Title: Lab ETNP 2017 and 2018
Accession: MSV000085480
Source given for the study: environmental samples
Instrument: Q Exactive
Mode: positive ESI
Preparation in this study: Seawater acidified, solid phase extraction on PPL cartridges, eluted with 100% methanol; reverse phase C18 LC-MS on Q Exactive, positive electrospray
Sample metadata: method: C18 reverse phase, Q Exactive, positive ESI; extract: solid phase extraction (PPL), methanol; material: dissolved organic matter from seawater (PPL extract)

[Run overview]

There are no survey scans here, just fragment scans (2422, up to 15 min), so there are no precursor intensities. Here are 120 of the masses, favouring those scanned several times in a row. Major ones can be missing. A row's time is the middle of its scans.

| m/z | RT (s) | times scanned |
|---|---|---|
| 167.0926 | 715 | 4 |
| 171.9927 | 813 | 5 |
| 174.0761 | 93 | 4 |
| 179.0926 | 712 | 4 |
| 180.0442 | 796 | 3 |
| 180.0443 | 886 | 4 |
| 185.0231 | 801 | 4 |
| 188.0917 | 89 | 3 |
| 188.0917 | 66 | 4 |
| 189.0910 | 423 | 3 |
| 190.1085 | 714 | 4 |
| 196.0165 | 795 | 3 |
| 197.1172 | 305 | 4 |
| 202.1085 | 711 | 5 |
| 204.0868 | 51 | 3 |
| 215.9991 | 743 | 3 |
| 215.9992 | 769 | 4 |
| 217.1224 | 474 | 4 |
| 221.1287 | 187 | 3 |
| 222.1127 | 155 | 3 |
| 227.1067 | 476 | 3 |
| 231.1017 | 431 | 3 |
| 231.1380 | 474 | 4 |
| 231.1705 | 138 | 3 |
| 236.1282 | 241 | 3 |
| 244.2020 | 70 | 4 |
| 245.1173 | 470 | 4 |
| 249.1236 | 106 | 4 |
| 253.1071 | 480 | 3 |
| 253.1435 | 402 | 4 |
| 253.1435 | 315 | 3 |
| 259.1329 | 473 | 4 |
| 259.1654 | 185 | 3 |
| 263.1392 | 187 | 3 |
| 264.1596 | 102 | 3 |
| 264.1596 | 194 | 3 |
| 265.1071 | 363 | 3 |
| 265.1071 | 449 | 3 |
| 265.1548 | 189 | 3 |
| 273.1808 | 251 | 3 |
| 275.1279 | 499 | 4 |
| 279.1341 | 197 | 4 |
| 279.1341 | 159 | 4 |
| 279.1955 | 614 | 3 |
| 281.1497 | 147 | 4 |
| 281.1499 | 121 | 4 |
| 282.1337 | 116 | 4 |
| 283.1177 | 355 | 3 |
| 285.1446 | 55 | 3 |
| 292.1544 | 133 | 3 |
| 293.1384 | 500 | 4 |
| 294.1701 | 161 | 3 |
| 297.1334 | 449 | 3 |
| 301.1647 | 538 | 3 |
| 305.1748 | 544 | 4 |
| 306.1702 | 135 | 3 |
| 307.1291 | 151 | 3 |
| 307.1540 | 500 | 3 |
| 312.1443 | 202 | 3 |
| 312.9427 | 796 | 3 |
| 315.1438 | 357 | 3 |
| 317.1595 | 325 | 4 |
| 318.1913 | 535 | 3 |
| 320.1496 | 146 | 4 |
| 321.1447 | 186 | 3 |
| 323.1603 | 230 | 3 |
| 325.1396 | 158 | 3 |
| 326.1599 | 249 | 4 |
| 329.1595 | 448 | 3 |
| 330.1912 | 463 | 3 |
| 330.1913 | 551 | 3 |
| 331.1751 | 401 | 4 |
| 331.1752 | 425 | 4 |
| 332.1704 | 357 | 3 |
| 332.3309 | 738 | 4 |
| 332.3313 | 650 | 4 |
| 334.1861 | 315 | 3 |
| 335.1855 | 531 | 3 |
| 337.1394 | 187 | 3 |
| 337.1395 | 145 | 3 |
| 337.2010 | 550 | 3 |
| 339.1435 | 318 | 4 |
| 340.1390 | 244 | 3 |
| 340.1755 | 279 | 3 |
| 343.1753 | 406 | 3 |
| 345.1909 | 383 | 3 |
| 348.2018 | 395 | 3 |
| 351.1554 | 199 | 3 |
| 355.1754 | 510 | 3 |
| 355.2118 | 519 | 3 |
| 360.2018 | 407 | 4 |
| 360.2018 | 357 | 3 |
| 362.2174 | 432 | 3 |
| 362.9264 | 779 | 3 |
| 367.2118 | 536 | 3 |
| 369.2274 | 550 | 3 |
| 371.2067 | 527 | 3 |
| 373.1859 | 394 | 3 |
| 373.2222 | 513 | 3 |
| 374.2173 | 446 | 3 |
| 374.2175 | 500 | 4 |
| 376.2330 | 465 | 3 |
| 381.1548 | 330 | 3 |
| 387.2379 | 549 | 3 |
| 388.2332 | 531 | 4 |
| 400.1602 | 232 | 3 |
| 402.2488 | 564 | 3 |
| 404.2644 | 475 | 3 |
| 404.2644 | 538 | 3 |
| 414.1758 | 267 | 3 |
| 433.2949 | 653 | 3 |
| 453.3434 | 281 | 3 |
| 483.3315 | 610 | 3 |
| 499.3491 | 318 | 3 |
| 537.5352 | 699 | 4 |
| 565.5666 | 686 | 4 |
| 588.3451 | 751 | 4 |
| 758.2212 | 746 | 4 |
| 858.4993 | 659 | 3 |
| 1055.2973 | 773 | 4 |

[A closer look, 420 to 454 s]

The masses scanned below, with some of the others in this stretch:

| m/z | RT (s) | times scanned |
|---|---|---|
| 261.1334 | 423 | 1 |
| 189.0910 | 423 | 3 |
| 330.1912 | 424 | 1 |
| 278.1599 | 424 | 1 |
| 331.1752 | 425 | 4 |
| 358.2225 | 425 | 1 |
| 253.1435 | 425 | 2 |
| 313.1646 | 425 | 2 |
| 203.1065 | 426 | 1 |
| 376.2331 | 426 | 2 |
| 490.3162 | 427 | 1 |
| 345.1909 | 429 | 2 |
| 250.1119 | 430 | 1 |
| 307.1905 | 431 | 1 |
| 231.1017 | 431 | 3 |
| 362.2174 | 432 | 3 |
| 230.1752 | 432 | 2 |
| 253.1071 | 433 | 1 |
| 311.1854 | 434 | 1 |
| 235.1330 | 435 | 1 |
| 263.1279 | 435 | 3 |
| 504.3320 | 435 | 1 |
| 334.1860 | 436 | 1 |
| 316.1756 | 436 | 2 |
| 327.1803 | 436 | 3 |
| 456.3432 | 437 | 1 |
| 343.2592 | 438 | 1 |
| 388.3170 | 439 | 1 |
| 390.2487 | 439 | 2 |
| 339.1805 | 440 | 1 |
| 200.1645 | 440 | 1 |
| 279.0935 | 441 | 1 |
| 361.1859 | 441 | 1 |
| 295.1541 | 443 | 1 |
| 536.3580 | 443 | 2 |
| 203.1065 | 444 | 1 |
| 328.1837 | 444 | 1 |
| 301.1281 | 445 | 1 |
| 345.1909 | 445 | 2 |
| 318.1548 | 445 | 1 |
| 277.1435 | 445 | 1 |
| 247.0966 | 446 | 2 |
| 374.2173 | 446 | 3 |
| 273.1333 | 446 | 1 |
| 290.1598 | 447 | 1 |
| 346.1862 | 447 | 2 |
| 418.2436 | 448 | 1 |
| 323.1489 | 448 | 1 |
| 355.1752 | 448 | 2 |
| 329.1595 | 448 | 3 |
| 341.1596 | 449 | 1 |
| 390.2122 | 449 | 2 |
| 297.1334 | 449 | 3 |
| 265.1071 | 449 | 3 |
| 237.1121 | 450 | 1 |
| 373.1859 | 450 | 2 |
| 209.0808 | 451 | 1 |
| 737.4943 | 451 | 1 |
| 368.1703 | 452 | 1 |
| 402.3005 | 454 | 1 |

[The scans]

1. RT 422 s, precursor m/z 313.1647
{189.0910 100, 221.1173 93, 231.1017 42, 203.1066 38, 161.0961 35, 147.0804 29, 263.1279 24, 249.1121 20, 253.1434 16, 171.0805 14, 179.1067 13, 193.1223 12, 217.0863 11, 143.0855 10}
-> Ion C16H25O6+, likely [M+H]+ of C16H24O6; structure open.
Peaks: 143.0855 C11H11+ | 147.0804 C10H11O+ | 161.0961 C11H13O+ | 171.0805 C12H11O+ | 179.1067 C11H15O2+ | 193.1223 C12H17O2+ | 203.1066 C13H15O2+ | 217.0863 C13H13O3+ | 221.1173 C13H17O3+ loss of C3H8O3 | 231.1017 C14H15O3+ | 249.1121 C14H17O4+ | 253.1434 C14H21O4+ loss of C2H4O2 | 263.1279 C15H19O4+

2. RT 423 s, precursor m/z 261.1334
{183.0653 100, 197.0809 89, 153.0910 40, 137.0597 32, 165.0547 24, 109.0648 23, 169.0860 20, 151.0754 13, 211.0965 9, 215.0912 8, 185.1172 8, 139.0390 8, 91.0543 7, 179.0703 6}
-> Ion C12H21O6+, likely [M+H]+ of C12H20O6; structure open.
Peaks: 91.0543 C7H7+ | 109.0648 C7H9O+ | 137.0597 C8H9O2+ | 139.0390 C7H7O3+ | 151.0754 C9H11O2+ | 153.0910 C9H13O2+ | 165.0547 C9H9O3+ | 169.0860 C9H13O3+ loss of C3H8O3 | 179.0703 C10H11O3+ | 183.0653 C9H11O4+ | 185.1172 C10H17O3+ loss of C2H4O3 | 197.0809 C10H13O4+ | 211.0965 C11H15O4+ | 215.0912 C10H15O5+ loss of C2H6O

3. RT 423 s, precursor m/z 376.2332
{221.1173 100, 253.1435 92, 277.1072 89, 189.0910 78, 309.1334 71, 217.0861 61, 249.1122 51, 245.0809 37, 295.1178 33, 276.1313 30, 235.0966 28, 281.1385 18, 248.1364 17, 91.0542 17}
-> Reads as calcium adduct ion (CaC13H37N4O4Na+).

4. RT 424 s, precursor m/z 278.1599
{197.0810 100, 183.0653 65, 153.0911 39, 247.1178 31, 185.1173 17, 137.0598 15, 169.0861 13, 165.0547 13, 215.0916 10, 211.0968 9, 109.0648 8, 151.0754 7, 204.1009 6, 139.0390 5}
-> Appears at about the same time as scan 2, and the two masses fit one molecule, C12H20O6, as [M+H]+ there and [M+NH4]+ here. So this ion is probably C12H24NO6+.
Peaks: 109.0648 C7H9O+ | 137.0598 C8H9O2+ | 139.0390 C7H7O3+ | 151.0754 C9H11O2+ | 153.0911 C9H13O2+ | 165.0547 C9H9O3+ | 169.0861 C9H13O3+ | 183.0653 C9H11O4+ | 185.1173 C10H17O3+ loss of C2H7NO3 | 197.0810 C10H13O4+ | 211.0968 C11H15O4+ | 215.0916 C10H15O5+ | 247.1178 C11H19O6+ loss of CH5N

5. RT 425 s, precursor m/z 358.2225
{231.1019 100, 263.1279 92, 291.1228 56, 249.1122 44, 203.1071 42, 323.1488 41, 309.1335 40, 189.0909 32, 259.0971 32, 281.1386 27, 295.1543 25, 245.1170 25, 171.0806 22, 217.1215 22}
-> Ion C18H32NO6+, likely [M+NH4]+ of C18H28O6; structure open.

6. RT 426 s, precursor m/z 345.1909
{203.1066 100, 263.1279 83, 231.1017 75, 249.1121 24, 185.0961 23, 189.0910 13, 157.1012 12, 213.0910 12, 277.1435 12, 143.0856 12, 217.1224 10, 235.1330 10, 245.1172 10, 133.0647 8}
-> Ion C17H29O7+, likely [M+H]+ of C17H28O7; structure open.
Peaks: 133.0647 C9H9O+ | 143.0856 C11H11+ | 157.1012 C12H13+ | 185.0961 C13H13O+ | 189.0910 C12H13O2+ | 213.0910 C14H13O2+ | 217.1224 C14H17O2+ | 231.1017 C14H15O3+ | 235.1330 C14H19O3+ | 245.1172 C15H17O3+ | 249.1121 C14H17O4+ | 263.1279 C15H19O4+ | 277.1435 C16H21O4+

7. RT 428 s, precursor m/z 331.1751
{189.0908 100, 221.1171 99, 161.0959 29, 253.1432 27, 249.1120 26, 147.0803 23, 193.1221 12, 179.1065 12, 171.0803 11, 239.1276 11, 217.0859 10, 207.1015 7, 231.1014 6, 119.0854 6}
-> Ion C16H27O7+, likely [M+H]+ of C16H26O7; structure open.
Peaks: 119.0854 C9H11+ | 147.0803 C10H11O+ | 161.0959 C11H13O+ | 171.0803 C12H11O+ | 179.1065 C11H15O2+ | 193.1221 C12H17O2+ | 217.0859 C13H13O3+ | 221.1171 C13H17O3+ | 231.1014 C14H15O3+ | 239.1276 C13H19O4+ loss of C3H8O3 | 249.1120 C14H17O4+ | 253.1432 C14H21O4+ loss of C2H6O3

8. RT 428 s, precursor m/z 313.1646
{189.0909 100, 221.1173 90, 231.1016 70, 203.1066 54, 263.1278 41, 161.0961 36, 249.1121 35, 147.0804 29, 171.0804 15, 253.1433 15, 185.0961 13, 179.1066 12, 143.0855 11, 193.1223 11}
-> Ion C16H25O6+, likely [M+H]+ of C16H24O6; structure open.
Peaks: 143.0855 C11H11+ | 147.0804 C10H11O+ | 161.0961 C11H13O+ | 171.0804 C12H11O+ | 179.1066 C11H15O2+ | 185.0961 C13H13O+ | 193.1223 C12H17O2+ | 203.1066 C13H15O2+ | 221.1173 C13H17O3+ loss of C3H8O3 | 231.1016 C14H15O3+ | 249.1121 C14H17O4+ | 253.1433 C14H21O4+ loss of C2H4O2 | 263.1278 C15H19O4+

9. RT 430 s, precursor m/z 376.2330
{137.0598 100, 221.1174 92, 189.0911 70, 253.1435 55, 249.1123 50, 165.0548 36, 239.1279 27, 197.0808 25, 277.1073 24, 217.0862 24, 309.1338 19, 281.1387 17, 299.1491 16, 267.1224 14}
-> Ion C18H34NO7+, likely [M+NH4]+ of C18H30O7; structure open. Some main peaks are unassigned, so the spectrum may be mixed.

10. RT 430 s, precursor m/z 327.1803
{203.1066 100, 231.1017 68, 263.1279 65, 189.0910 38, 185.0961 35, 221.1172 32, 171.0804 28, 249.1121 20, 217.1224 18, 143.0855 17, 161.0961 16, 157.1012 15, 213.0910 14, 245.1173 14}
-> Ion C17H27O6+, likely [M+H]+ of C17H26O6; structure open.
Peaks: 143.0855 C11H11+ | 157.1012 C12H13+ | 161.0961 C11H13O+ | 171.0804 C12H11O+ | 213.0910 C14H13O2+ | 217.1224 C14H17O2+ | 221.1172 C13H17O3+ | 231.1017 C14H15O3+ | 245.1173 C15H17O3+ | 249.1121 C14H17O4+ | 263.1279 C15H19O4+

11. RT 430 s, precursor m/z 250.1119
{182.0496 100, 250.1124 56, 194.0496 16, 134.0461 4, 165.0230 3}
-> [M+H]+ of C11H15N5S; best candidate, uncertain: N-(3-methylbut-2-enyl)-2-methylsulfanyl-7H-purin-6-amine, CSc1nc(NCC=C(C)C)c2[nH]cnc2n1.
Peaks: 134.0461 C5H4N5+ | 182.0496 C6H8N5S+ loss of C5H8 | 194.0496 C7H8N5S+ loss of C4H8 | 250.1124 C11H16N5S+ precursor
Ranked candidates for C11H15N5S [M+H]+: N-(3-methylbut-2-enyl)-2-methylsulfanyl-7H-purin-6-amine, CSc1nc(NCC=C(C)C)c2[nH]cnc2n1 (0.61) | not listed (0.39)

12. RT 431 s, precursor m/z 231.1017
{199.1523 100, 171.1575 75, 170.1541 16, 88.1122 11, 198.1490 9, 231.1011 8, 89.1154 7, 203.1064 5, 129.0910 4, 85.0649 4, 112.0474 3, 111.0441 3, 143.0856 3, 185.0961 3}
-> Tentative composition C14H15O3+. Some main peaks are unassigned, so the spectrum may be mixed.

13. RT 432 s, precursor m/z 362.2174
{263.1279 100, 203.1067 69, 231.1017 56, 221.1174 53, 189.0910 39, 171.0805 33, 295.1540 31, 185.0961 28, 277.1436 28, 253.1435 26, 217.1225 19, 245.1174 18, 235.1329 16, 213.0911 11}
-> Elutes with scan 6, and together they fit one molecule, C17H28O7, as [M+H]+ there and [M+NH4]+ here. So this ion is probably C17H32NO7+.
Peaks: 171.0805 C12H11O+ | 185.0961 C13H13O+ | 189.0910 C12H13O2+ | 217.1225 C14H17O2+ | 231.1017 C14H15O3+ | 235.1329 C14H19O3+ | 245.1174 C15H17O3+ | 253.1435 C14H21O4+ | 263.1279 C15H19O4+ | 277.1436 C16H21O4+ | 295.1540 C16H23O5+

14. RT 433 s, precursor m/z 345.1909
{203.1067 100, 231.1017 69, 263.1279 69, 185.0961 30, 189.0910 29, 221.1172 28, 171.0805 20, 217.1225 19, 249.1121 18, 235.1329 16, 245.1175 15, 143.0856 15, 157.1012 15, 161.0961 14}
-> Ion C17H29O7+, likely [M+H]+ of C17H28O7; structure open.
Peaks: 143.0856 C11H11+ | 157.1012 C12H13+ | 161.0961 C11H13O+ | 171.0805 C12H11O+ | 185.0961 C13H13O+ | 189.0910 C12H13O2+ | 217.1225 C14H17O2+ | 231.1017 C14H15O3+ | 235.1329 C14H19O3+ | 245.1175 C15H17O3+ | 249.1121 C14H17O4+ | 263.1279 C15H19O4+

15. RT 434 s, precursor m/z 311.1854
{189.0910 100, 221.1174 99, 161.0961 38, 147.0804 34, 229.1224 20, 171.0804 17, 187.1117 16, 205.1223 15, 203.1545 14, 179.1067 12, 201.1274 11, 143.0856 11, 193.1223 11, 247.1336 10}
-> Tentative composition C17H27O5+.
Peaks: 143.0856 C11H11+ | 147.0804 C10H11O+ | 161.0961 C11H13O+ | 171.0804 C12H11O+ | 179.1067 C11H15O2+ | 193.1223 C12H17O2+ | 201.1274 C14H17O+ | 205.1223 C13H17O2+ | 221.1174 C13H17O3+ loss of C4H10O2 | 229.1224 C15H17O2+ | 247.1336 C15H19O3+

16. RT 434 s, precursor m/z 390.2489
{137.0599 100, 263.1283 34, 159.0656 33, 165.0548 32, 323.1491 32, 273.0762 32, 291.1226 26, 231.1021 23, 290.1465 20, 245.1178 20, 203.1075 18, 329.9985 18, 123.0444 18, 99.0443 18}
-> Tentative composition C19H36NO7+. Another ion of the same compound would help confirm this.
Peaks: 99.0443 C5H7O2+ | 123.0444 C7H7O2+ | 137.0599 C8H9O2+ | 159.0656 C7H11O4+ | 165.0548 C9H9O3+ | 203.1075 C13H15O2+

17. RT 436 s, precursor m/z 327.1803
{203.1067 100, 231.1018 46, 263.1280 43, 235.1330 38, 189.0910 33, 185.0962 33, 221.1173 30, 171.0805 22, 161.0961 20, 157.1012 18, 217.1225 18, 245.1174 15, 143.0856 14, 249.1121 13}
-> Ion C17H27O6+, likely [M+H]+ of C17H26O6; structure open.
Peaks: 143.0856 C11H11+ | 157.1012 C12H13+ | 161.0961 C11H13O+ | 171.0805 C12H11O+ | 217.1225 C14H17O2+ | 221.1173 C13H17O3+ | 231.1018 C14H15O3+ | 235.1330 C14H19O3+ loss of C3H8O3 | 245.1174 C15H17O3+ | 249.1121 C14H17O4+ | 263.1280 C15H19O4+

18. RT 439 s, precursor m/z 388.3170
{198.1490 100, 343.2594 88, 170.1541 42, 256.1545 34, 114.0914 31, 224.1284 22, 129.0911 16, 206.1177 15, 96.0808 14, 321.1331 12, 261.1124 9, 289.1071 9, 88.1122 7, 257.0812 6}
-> Tentative composition C20H42N3O4+.
Peaks: 88.1122 C5H14N+ | 96.0808 C6H10N+ | 114.0914 C6H12NO+ | 129.0911 C7H13O2+ | 170.1541 C10H20NO+ | 198.1490 C11H20NO2+ | 206.1177 C12H16NO2+ | 343.2594 C18H35N2O4+ loss of C2H7N

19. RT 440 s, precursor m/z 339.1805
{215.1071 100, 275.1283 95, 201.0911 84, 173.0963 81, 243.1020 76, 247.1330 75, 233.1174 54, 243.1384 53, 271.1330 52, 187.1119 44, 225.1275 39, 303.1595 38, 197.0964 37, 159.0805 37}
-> Ion C18H27O6+, likely [M+H]+ of C18H26O6; structure open.
Peaks: 159.0805 C11H11O+ | 173.0963 C12H13O+ | 187.1119 C13H15O+ | 225.1275 C16H17O+ | 233.1174 C14H17O3+ | 243.1020 C15H15O3+ | 243.1384 C16H19O2+ | 247.1330 C15H19O3+ loss of C3H8O3 | 271.1330 C17H19O3+ | 275.1283 C16H19O4+ | 303.1595 C18H23O4+ loss of 2 H2O

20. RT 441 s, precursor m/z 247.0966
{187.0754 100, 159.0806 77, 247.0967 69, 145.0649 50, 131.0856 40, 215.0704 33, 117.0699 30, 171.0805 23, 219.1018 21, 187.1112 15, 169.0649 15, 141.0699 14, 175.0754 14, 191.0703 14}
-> The ion is C14H15O4+.
Peaks: 117.0699 C9H9+ | 131.0856 C10H11+ | 141.0699 C11H9+ | 145.0649 C10H9O+ | 159.0806 C11H11O+ loss of C3H4O3 | 169.0649 C12H9O+ loss of C2H6O3 | 171.0805 C12H11O+ loss of C2H4O3 | 175.0754 C11H11O2+ loss of C3H4O2 | 187.0754 C12H11O2+ loss of C2H4O2 | 191.0703 C11H11O3+ loss of C3H4O | 215.0704 C13H11O3+ loss of CH4O | 219.1018 C13H15O3+ loss of CO | 247.0967 C14H15O4+ precursor

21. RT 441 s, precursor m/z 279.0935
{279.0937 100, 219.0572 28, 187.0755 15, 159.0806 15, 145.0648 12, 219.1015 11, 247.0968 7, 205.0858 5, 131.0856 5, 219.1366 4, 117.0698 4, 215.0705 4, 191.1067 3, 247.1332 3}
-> Tentative composition C18H16OP+. A better scan would help confirm this.

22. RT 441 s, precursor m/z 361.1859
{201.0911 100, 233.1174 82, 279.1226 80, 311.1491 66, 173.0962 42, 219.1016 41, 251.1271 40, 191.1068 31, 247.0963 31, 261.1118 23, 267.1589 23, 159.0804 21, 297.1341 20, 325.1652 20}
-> Ion C17H29O8+, likely [M+H]+ of C17H28O8; structure open.
Peaks: 159.0804 C11H11O+ | 173.0962 C12H13O+ | 191.1068 C12H15O2+ | 233.1174 C14H17O3+ | 247.0963 C14H15O4+ | 251.1271 C14H19O4+ | 261.1118 C15H17O4+ | 267.1589 C15H23O4+ loss of C2H6O4 | 279.1226 C15H19O5+ | 297.1341 C15H21O6+ | 311.1491 C16H23O6+ | 325.1652 C17H25O6+ loss of 2 H2O

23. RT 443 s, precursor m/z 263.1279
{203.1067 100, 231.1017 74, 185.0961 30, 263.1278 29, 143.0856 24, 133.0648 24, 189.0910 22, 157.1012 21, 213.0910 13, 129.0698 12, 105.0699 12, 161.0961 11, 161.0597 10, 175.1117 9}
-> The ion is C15H19O4+.
Peaks: 105.0699 C8H9+ | 129.0698 C10H9+ | 133.0648 C9H9O+ | 143.0856 C11H11+ | 157.1012 C12H13+ | 161.0597 C10H9O2+ | 161.0961 C11H13O+ | 175.1117 C12H15O+ loss of C3H4O3 | 185.0961 C13H13O+ loss of C2H6O3 | 189.0910 C12H13O2+ loss of C3H6O2 | 203.1067 C13H15O2+ loss of C2H4O2 | 213.0910 C14H13O2+ | 231.1017 C14H15O3+ loss of CH4O | 263.1278 C15H19O4+ precursor

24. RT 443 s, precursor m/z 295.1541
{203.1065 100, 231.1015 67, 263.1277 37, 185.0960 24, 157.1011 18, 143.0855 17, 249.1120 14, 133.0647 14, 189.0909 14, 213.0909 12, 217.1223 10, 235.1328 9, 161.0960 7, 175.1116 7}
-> The ion is C16H23O5+.
Peaks: 133.0647 C9H9O+ | 143.0855 C11H11+ | 157.1011 C12H13+ | 161.0960 C11H13O+ | 175.1116 C12H15O+ | 185.0960 C13H13O+ | 189.0909 C12H13O2+ | 203.1065 C13H15O2+ loss of C3H8O3 | 213.0909 C14H13O2+ | 217.1223 C14H17O2+ loss of C2H6O3 | 231.1015 C14H15O3+ | 235.1328 C14H19O3+ loss of C2H4O2 | 249.1120 C14H17O4+ loss of C2H6O | 263.1277 C15H19O4+ loss of CH4O

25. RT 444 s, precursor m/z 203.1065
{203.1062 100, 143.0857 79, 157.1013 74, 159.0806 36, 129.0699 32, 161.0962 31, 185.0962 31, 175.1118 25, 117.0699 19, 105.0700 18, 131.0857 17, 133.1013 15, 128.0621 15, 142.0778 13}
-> The ion is C13H15O2+.
Peaks: 105.0700 C8H9+ loss of C5H6O2 | 117.0699 C9H9+ loss of C4H6O2 | 128.0621 C10H8+• | 129.0699 C10H9+ loss of C3H6O2 | 131.0857 C10H11+ loss of C3H4O2 | 133.1013 C10H13+ loss of C3H2O2 | 142.0778 C11H10+• | 143.0857 C11H11+ loss of C2H4O2 | 157.1013 C12H13+ loss of CH2O2 | 159.0806 C11H11O+ loss of C2H4O | 161.0962 C11H13O+ loss of C2H2O | 175.1118 C12H15O+ loss of CO | 185.0962 C13H13O+ loss of H2O | 203.1062 C13H15O2+ precursor

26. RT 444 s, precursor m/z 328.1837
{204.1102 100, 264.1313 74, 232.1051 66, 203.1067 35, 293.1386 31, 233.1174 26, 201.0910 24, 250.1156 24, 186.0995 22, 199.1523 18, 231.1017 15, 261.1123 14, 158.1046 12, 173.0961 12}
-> The ion is C17H27O6+. What was isolated is the M+1 isotope of that ion.

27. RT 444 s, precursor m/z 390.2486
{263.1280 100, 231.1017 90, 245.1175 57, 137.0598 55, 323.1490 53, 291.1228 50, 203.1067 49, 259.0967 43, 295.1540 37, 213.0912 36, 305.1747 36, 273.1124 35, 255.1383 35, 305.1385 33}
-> Fragments with one fitting formula: 137.0598 C8H9O2+. No confident formula. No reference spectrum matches.

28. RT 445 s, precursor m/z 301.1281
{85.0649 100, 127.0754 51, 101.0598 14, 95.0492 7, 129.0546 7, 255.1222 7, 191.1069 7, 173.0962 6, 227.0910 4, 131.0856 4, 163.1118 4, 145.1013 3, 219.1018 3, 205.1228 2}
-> The ion is C14H21O7+. Another ion of the same compound would help confirm this.
Peaks: 85.0649 C5H9O+ | 95.0492 C6H7O+ | 101.0598 C5H9O2+ | 127.0754 C7H11O2+ | 129.0546 C6H9O3+ | 173.0962 C12H13O+ | 191.1069 C12H15O2+ | 227.0910 C11H15O5+ loss of C3H6O2 | 255.1222 C13H19O5+ loss of CH2O2

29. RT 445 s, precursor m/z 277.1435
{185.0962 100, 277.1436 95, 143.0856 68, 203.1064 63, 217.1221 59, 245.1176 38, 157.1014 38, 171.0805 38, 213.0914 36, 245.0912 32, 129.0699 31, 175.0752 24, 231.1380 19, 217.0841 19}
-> The ion is C16H21O4+.
Peaks: 129.0699 C10H9+ | 143.0856 C11H11+ | 157.1014 C12H13+ | 171.0805 C12H11O+ | 175.0752 C11H11O2+ | 185.0962 C13H13O+ loss of C3H8O3 | 203.1064 C13H15O2+ loss of C3H6O2 | 213.0914 C14H13O2+ | 217.1221 C14H17O2+ loss of C2H4O2 | 231.1380 C15H19O2+ loss of CH2O2 | 245.1176 C15H17O3+ loss of CH4O | 277.1436 C16H21O4+ precursor

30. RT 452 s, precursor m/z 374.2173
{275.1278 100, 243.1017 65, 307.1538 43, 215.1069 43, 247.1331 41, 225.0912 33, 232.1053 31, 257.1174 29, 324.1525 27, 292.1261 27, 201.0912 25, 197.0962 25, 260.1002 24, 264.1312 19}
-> Ion C18H32NO7+, likely [M+NH4]+ of C18H28O7; structure open.
Peaks: 197.0962 C14H13O+ | 201.0912 C13H13O2+ | 243.1017 C15H15O3+ | 247.1331 C15H19O3+ | 257.1174 C16H17O3+ | 275.1278 C16H19O4+ | 307.1538 C17H23O5+

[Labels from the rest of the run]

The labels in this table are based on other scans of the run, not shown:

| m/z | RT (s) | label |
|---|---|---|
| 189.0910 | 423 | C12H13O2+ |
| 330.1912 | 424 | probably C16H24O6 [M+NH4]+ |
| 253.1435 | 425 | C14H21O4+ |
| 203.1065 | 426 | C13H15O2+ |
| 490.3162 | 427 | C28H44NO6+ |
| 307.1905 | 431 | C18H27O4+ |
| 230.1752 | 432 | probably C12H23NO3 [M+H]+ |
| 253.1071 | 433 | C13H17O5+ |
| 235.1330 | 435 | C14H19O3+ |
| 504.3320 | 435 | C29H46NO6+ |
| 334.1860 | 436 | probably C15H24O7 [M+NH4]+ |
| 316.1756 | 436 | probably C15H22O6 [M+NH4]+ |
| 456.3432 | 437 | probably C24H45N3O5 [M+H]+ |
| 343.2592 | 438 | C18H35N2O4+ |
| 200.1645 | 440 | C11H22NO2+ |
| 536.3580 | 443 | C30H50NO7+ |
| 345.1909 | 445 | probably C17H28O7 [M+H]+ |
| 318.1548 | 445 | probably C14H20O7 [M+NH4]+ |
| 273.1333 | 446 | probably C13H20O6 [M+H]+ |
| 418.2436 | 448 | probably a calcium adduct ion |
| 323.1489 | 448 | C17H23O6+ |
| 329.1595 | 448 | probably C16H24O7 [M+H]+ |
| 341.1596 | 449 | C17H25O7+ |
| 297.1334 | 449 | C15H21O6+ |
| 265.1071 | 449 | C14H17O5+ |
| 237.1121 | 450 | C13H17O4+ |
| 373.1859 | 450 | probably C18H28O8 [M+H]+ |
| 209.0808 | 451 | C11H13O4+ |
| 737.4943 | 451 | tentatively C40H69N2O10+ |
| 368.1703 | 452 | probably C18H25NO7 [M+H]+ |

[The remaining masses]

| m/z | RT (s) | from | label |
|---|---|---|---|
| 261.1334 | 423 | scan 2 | probably C12H20O6 [M+H]+ |
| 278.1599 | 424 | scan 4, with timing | probably [M+NH4]+ of the molecule that gives 261.1334 (C12H20O6) |
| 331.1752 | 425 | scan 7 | probably C16H26O7 [M+H]+ |
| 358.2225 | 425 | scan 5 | probably C18H28O6 [M+NH4]+ |
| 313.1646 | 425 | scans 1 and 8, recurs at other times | probably C16H24O6 [M+H]+ (perhaps background, or a peak's tail) |
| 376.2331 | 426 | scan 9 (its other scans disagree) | probably C18H30O7 [M+NH4]+ (the spectrum may be mixed) |
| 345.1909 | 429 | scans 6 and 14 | probably C17H28O7 [M+H]+ |
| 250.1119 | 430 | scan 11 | tentatively N-(3-methylbut-2-enyl)-2-methylsulfanyl-7H-purin-6-amine, C11H15N5S [M+H]+ |
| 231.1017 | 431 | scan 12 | tentatively C14H15O3+ (the spectrum may be mixed) |
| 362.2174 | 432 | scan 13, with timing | probably [M+NH4]+ of the molecule that gives 345.1909 (C17H28O7) |
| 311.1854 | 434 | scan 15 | tentatively C17H27O5+ |
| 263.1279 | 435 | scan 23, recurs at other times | C15H19O4+ (perhaps background, or a peak's tail) |
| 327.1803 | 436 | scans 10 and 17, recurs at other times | probably C17H26O6 [M+H]+ (perhaps background, or a peak's tail) |
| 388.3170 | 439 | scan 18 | tentatively C20H42N3O4+ |
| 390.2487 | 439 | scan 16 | tentatively C19H36NO7+ |
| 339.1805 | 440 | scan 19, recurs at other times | probably C18H26O6 [M+H]+ (perhaps background, or a peak's tail) |
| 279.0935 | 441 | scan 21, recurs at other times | tentatively C18H16OP+ (perhaps background, or a peak's tail) |
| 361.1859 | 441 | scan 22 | probably C17H28O8 [M+H]+ |
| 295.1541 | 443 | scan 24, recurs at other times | C16H23O5+ (perhaps background, or a peak's tail) |
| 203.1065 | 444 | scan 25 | C13H15O2+ |
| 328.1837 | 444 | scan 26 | perhaps an isotope peak of C17H27O6+ |
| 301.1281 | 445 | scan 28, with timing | probably [M+H]+ of the molecule that gives 318.1548 (C14H20O7) |
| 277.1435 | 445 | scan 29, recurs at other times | C16H21O4+ (perhaps background, or a peak's tail) |
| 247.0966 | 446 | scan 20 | C14H15O4+ |
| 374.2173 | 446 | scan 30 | probably C18H28O7 [M+NH4]+ |
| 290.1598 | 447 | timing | probably [M+NH4]+ of the molecule that gives 273.1333 (C13H20O6) |
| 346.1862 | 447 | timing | probably [M+NH4]+ of the molecule that gives 329.1595 (C16H24O7) |
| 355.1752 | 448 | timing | probably [M+H-H2O]+ of the molecule that gives 373.1859 (C18H28O8) |
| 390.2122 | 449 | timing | probably [M+NH4]+ of the molecule that gives 373.1859 (C18H28O8) |
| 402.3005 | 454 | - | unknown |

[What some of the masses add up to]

- At 423 s, 2 masses probably come from one molecule, C12H20O6: 261.1334 [M+H]+ and 278.1599 [M+NH4]+.
- At 429 s, 2 masses probably come from one molecule, C17H28O7: 345.1909 [M+H]+ and 362.2174 [M+NH4]+.
- At 445 s, 2 masses probably come from one molecule, C14H20O7: 318.1548 [M+NH4]+ and 301.1281 [M+H]+.
- At 446 s, 2 masses probably come from one molecule, C13H20O6: 273.1333 [M+H]+ and 290.1598 [M+NH4]+.
- At 448 s, 2 masses probably come from one molecule, C16H24O7: 329.1595 [M+H]+ and 346.1862 [M+NH4]+.
- At 450 s, 3 masses probably come from one molecule, C18H28O8: 373.1859 [M+H]+, 390.2122 [M+NH4]+ and 355.1752 [M+H-H2O]+.